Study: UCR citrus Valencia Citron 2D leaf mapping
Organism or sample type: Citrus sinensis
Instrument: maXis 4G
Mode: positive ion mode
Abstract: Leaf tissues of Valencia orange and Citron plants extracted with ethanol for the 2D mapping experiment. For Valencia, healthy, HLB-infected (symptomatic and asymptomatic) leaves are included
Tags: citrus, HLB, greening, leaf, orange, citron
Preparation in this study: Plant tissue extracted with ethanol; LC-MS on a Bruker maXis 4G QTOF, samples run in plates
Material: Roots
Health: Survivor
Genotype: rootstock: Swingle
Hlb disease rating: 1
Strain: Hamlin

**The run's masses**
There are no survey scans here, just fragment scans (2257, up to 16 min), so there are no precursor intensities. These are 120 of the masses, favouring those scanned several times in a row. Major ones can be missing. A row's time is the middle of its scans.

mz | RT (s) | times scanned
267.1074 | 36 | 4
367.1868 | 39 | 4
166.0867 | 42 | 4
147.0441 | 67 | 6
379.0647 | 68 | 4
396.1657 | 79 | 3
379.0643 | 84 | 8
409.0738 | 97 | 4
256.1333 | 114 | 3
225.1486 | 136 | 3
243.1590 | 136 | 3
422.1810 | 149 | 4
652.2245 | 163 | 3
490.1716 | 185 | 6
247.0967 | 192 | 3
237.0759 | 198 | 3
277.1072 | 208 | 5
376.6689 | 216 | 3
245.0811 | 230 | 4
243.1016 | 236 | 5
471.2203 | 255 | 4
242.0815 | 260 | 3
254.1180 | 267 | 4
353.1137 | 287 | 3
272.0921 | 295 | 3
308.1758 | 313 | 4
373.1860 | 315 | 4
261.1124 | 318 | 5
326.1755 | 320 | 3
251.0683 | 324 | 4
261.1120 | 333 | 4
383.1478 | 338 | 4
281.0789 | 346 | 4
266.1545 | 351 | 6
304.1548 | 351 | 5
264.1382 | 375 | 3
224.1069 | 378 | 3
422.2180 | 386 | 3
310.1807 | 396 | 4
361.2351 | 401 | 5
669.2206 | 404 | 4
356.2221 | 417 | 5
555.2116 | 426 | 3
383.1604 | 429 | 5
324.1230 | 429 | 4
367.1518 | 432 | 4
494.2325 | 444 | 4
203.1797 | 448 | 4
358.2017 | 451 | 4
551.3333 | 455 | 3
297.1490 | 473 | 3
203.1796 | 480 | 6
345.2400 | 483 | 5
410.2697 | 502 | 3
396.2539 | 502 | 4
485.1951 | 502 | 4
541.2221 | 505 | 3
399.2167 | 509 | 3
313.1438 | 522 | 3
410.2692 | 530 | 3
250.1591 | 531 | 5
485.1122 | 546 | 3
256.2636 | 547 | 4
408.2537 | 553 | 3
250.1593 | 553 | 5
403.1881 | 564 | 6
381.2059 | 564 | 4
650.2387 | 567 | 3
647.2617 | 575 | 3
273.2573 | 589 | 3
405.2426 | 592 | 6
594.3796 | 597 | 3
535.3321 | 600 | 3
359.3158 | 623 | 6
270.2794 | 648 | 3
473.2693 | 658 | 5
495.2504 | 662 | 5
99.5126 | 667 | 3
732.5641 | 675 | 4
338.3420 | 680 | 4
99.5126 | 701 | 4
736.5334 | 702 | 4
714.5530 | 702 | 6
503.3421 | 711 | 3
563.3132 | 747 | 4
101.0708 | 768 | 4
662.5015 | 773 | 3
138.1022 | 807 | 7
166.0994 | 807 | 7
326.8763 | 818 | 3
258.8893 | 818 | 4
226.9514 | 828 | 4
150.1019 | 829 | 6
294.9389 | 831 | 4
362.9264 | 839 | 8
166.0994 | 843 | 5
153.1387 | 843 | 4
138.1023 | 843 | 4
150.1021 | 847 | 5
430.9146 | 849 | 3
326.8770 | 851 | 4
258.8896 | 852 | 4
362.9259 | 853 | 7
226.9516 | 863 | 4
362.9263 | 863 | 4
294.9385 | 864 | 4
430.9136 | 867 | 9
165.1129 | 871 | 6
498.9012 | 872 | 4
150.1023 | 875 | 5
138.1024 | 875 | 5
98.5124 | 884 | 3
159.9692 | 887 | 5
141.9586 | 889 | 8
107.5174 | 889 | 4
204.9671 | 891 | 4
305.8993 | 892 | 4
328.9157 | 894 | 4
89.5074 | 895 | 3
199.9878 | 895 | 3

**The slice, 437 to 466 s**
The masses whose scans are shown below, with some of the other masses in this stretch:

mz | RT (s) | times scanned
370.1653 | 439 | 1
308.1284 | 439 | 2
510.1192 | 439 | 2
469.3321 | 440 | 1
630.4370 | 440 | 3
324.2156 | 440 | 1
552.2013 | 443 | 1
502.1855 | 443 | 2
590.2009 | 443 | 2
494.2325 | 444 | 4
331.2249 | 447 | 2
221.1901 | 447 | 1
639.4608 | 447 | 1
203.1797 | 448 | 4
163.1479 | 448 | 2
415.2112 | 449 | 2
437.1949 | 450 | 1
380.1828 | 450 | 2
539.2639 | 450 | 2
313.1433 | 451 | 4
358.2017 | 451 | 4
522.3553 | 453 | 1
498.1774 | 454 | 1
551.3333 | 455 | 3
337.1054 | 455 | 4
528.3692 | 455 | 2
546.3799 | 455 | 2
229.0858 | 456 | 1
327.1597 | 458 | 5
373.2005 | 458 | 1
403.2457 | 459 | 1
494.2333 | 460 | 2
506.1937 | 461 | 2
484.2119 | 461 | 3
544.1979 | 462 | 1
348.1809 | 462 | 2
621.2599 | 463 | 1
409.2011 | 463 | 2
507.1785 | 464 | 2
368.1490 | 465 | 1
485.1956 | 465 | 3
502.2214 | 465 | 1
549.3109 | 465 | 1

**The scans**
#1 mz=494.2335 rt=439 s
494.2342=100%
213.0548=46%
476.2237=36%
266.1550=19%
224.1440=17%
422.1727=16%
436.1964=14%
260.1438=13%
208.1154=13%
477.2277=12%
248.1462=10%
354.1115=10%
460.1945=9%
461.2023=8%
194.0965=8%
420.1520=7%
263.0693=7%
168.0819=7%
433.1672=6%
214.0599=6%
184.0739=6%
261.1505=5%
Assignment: Ion formula probably C32H32NO4+.
Peaks:
168.0819: C12H10N+
194.0965: C14H12N+
213.0548: C13H9O3+
224.1440: C16H18N+
260.1438: C19H18N+
261.1505: C16H21O3+
263.0693: C17H11O3+
266.1550: C18H20NO+
354.1115: C23H16NO3+
422.1727: C28H24NO3+ loss of C4H8O
460.1945: C31H26NO3+
476.2237: C32H30NO3+ loss of H2O
494.2342: C32H32NO4+ (precursor)

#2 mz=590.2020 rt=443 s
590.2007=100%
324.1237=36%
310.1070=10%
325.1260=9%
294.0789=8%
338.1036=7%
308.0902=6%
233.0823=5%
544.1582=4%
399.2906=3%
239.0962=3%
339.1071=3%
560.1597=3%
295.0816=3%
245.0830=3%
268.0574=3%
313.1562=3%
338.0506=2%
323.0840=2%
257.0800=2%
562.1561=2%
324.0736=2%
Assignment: Mass differences fit C2H6O to 544.1582. Ranked ion formulas (unconfirmed): C32H32NO10+, score 0.16.

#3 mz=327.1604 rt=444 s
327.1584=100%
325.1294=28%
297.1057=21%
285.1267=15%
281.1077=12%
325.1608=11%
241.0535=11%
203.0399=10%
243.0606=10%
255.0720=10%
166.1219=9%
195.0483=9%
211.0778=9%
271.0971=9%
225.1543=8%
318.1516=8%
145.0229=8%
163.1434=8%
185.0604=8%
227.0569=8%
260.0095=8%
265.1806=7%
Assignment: Ion formula probably C20H23O4+. This scan alone may not settle the call. Much of the strong signal is not assigned to this ion.

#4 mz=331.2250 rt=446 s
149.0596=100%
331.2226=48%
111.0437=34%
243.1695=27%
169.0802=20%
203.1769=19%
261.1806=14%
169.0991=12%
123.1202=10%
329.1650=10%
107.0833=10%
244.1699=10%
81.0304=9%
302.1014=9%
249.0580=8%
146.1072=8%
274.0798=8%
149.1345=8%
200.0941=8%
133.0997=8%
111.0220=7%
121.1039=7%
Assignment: Ion formula probably C21H31O3+. This scan alone may not settle the call.
Peaks:
111.0437: C6H7O2+
149.0596: C9H9O2+

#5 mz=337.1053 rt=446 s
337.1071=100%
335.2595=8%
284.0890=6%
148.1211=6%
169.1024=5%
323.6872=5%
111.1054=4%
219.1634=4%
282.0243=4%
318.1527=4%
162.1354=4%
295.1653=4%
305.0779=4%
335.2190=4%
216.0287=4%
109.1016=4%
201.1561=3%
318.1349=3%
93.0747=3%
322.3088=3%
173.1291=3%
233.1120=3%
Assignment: Ion formula probably C18H18NaO5+. This ion alone may not settle the call.

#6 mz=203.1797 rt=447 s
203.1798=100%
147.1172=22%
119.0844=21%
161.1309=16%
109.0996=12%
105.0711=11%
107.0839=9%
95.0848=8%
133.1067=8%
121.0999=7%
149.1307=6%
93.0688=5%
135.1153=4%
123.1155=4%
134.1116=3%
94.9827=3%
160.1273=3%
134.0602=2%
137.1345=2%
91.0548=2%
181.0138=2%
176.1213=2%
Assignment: Ion formula C15H23+; adduct and structure open. This scan alone may not settle the call.
Peaks:
91.0548: C7H7+
93.0688: C7H9+
95.0848: C7H11+
105.0711: C8H9+ loss of C7H14
119.0844: C9H11+ loss of C6H12
121.0999: C9H13+ loss of C6H10
123.1155: C9H15+ loss of C6H8
147.1172: C11H15+ loss of C4H8
203.1798: C15H23+ (precursor)

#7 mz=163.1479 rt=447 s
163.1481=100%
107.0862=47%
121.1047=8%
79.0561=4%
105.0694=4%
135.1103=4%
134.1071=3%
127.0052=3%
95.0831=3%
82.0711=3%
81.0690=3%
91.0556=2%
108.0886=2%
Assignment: Ion formula C12H19+; adduct and structure open. This scan alone may not settle the call.
Peaks:
81.0690: C6H9+ loss of C6H10
105.0694: C8H9+ loss of C4H10
107.0862: C8H11+ loss of C4H8
163.1481: C12H19+ (precursor)

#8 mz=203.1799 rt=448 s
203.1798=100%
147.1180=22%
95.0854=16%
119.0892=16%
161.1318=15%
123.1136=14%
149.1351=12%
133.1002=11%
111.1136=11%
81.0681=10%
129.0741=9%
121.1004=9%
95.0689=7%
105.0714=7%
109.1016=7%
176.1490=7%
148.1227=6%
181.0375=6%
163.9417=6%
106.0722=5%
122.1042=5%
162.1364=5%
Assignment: Ion formula C15H23+; adduct and structure open.

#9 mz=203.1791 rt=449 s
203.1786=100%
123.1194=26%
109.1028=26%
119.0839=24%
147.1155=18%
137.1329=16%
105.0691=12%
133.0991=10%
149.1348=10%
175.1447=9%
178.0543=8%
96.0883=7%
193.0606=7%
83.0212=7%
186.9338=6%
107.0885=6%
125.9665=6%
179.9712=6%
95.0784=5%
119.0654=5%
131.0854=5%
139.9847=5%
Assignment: Mass differences fit C4H8 to 147.1155. By mass alone: 137.1329 C10H17+.

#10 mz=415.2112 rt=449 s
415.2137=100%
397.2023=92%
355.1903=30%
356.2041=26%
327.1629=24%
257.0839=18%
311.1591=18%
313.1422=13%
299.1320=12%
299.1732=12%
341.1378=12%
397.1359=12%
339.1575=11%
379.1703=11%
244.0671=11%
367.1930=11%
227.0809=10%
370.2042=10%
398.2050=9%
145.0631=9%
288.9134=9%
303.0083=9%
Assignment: Ion formula probably C24H31O6+.

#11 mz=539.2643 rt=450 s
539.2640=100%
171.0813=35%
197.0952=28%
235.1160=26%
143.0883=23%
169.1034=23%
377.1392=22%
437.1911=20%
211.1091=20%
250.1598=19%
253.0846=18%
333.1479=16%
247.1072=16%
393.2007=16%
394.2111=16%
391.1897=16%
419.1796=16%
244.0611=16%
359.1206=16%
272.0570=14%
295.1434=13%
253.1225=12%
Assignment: Ion formula probably C31H39O8+. This scan alone may not settle the call.

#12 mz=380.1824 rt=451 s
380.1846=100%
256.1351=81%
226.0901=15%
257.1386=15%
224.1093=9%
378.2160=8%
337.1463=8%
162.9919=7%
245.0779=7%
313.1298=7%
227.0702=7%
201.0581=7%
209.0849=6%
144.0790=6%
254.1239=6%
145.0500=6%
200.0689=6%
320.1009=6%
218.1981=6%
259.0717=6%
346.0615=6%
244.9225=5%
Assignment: Likely formula C21H27NO4 ([M+Na]+, ion C21H27NNaO4+). This scan alone may not settle the call.
Peaks:
144.0790: C8H11NNa+
145.0500: C6H9O4+
200.0689: C10H11NNaO2+
224.1093: C15H14NO+
245.0779: C12H14NaO4+
256.1351: C16H18NO2+
380.1846: C21H27NNaO4+ (precursor)

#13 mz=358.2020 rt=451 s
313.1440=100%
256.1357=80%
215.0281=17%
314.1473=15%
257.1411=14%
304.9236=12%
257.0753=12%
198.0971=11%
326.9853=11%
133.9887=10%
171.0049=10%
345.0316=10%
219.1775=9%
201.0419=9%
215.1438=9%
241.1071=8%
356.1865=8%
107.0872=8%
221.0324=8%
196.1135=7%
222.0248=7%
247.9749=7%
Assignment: Elutes with scan 12, and together they fit one molecule, C21H27NO4, as [M+Na]+ there and [M+H]+ here. So this ion is probably C21H28NO4+.
Peaks:
196.1135: C14H14N+
215.1438: C15H19O+
256.1357: C16H18NO2+
313.1440: C19H21O4+ loss of C2H7N

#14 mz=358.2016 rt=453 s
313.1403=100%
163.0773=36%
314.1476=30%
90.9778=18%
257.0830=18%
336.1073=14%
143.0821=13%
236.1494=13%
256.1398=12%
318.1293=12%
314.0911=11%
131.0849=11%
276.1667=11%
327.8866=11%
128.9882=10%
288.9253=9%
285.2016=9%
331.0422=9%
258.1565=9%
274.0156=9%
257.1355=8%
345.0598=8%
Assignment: Elutes with scan 12, and together they fit one molecule, C21H27NO4, as [M+Na]+ there and [M+H]+ here. That would make the ion C21H28NO4+.

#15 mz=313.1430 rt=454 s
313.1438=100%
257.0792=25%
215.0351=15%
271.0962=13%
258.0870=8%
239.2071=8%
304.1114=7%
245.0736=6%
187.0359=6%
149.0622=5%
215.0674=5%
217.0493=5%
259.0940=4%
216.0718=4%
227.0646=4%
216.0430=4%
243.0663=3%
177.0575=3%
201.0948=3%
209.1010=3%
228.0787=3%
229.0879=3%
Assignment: Likely formula C19H20O4 ([M+H]+, ion C19H21O4+).
Peaks:
215.0351: C12H7O4+ loss of C7H14
217.0493: C12H9O4+ loss of C7H12
229.0879: C14H13O3+ loss of C5H8O
243.0663: C14H11O4+ loss of C5H10
257.0792: C15H13O4+ loss of C4H8
271.0962: C16H15O4+ loss of C3H6
313.1438: C19H21O4+ (precursor)

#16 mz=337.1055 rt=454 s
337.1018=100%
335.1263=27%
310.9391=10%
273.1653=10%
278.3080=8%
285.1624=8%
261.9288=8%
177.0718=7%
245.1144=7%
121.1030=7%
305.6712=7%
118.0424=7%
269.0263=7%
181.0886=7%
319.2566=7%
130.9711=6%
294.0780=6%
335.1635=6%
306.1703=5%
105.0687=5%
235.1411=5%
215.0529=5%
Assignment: Ion formula probably C18H18NaO5+. This ion alone may not settle the call.

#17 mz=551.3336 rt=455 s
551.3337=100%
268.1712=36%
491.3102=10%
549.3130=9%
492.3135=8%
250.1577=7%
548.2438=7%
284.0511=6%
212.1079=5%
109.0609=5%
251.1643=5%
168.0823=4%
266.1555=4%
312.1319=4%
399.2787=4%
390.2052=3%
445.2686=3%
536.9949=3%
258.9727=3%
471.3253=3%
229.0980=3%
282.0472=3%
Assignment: Ion formula C32H48NaO6+; adduct and structure open. This scan alone may not settle the call.

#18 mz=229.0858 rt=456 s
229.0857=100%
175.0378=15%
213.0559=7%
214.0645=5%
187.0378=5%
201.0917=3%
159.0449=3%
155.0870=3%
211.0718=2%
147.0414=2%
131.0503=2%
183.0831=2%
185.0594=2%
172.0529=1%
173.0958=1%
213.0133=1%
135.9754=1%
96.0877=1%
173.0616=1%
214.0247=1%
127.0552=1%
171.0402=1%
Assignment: Ion formula C14H13O3+; adduct and structure open.
Peaks:
127.0552: C10H7+
131.0503: C9H7O+ loss of C5H6O2
155.0870: C12H11+ loss of C2H2O3
159.0449: C10H7O2+ loss of C4H6O
173.0958: C12H13O+ loss of C2O2
175.0378: C10H7O3+ loss of C4H6
185.0594: C12H9O2+ loss of C2H4O
187.0378: C11H7O3+ loss of C3H6
201.0917: C13H13O2+ loss of CO
213.0559: C13H9O3+ loss of CH4
229.0857: C14H13O3+ (precursor)

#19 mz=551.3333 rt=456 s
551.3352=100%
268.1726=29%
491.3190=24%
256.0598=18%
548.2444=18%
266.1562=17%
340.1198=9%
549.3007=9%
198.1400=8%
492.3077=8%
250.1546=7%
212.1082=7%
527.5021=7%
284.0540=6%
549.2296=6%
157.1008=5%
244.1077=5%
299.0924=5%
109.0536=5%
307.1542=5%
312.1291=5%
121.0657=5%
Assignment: Ion formula C32H48NaO6+; adduct and structure open. This scan alone may not settle the call.

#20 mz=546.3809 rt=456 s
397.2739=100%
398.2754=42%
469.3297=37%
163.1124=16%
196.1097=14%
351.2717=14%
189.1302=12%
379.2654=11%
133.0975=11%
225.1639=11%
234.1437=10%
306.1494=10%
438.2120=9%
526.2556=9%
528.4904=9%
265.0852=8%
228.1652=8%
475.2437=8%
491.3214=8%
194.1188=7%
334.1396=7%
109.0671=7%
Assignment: Ion formula probably C32H52NO6+. This scan alone may not settle the call.
Peaks:
163.1124: C11H15O+
194.1188: C11H16NO2+
225.1639: C17H21+
265.0852: C17H13O3+
397.2739: C26H37O3+
469.3297: C30H45O4+ loss of C2H7NO2

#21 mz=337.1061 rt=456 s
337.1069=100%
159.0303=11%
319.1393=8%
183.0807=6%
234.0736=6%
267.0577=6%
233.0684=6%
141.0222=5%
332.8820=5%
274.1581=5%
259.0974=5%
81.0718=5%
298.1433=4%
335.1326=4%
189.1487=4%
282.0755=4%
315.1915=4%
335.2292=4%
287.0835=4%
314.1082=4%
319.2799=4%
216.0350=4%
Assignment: Ion formula probably C18H18NaO5+. This ion alone may not settle the call.

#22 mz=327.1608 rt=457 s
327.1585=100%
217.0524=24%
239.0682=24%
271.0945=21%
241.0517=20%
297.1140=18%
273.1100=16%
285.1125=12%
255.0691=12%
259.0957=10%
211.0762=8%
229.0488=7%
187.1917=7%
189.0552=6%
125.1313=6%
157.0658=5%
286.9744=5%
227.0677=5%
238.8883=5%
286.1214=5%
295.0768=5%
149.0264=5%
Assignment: Ion formula probably C20H23O4+.

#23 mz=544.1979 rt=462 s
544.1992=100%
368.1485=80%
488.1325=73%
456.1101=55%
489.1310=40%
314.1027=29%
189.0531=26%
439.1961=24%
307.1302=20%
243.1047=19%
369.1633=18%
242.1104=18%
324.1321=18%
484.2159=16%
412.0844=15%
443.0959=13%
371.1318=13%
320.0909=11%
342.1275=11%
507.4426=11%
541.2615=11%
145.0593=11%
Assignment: Mass differences fit C4H8 to 488.1325.

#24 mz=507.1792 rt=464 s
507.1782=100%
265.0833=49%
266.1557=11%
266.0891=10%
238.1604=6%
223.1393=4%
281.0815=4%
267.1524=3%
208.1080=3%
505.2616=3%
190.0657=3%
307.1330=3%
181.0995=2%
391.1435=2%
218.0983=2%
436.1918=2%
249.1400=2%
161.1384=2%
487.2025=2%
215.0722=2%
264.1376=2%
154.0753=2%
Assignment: Ion formula C30H28NaO6+; adduct and structure open. Class: Coumarins and derivatives. This ion alone may not settle the call.
Peaks:
215.0722: C13H11O3+
265.0833: C15H14NaO3+
281.0815: C17H13O4+
507.1782: C30H28NaO6+ (precursor)

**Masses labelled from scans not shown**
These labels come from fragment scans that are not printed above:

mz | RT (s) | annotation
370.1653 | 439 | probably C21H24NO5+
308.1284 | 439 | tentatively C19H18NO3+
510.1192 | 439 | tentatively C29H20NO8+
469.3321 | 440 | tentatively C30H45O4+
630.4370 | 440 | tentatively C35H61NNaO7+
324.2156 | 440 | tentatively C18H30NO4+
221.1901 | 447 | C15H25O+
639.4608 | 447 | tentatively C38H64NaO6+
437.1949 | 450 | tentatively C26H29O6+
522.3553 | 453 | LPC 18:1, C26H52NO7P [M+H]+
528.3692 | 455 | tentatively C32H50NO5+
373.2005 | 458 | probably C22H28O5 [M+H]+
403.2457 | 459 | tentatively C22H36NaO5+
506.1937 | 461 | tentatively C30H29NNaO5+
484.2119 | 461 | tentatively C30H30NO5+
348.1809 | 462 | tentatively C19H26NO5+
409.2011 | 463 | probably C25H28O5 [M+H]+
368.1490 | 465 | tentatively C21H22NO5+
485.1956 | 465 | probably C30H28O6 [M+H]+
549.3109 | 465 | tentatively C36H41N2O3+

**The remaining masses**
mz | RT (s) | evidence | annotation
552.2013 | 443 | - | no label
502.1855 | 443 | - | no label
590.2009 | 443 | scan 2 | no label
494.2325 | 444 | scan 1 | tentatively C32H32NO4+
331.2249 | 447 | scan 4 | tentatively C21H31O3+
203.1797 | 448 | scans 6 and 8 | probably C15H23+
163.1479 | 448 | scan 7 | probably C12H19+
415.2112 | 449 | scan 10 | tentatively C24H31O6+
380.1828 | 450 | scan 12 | probably C21H27NO4 [M+Na]+
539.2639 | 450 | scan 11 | tentatively C31H39O8+
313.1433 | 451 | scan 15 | probably C19H20O4 [M+H]+
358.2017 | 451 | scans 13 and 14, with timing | probably [M+H]+ of the molecule that gives 380.1828 (C21H27NO4)
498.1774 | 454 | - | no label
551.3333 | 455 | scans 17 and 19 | probably C32H48NaO6+
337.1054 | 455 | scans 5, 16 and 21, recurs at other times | tentatively C18H18NaO5+ (perhaps background, or a peak's tail)
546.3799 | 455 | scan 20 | tentatively C32H52NO6+
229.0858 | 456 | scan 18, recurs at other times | C14H13O3+ (perhaps background, or a peak's tail)
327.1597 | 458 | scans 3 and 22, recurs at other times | tentatively C20H23O4+ (the spectrum may be mixed) (perhaps background, or a peak's tail)
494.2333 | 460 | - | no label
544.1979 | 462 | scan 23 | no label
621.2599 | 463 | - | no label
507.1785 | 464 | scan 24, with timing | probably [M+Na]+ of the molecule that gives 485.1956 (C30H28O6)
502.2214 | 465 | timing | probably [M+NH4]+ of the molecule that gives 485.1956 (C30H28O6)

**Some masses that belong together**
- At 450 s, 2 masses probably come from one molecule, C21H27NO4: 380.1828 [M+Na]+ and 358.2017 [M+H]+.
- At 465 s, 3 masses probably come from one molecule, C30H28O6: 485.1956 [M+H]+, 507.1785 [M+Na]+ and 502.2214 [M+NH4]+.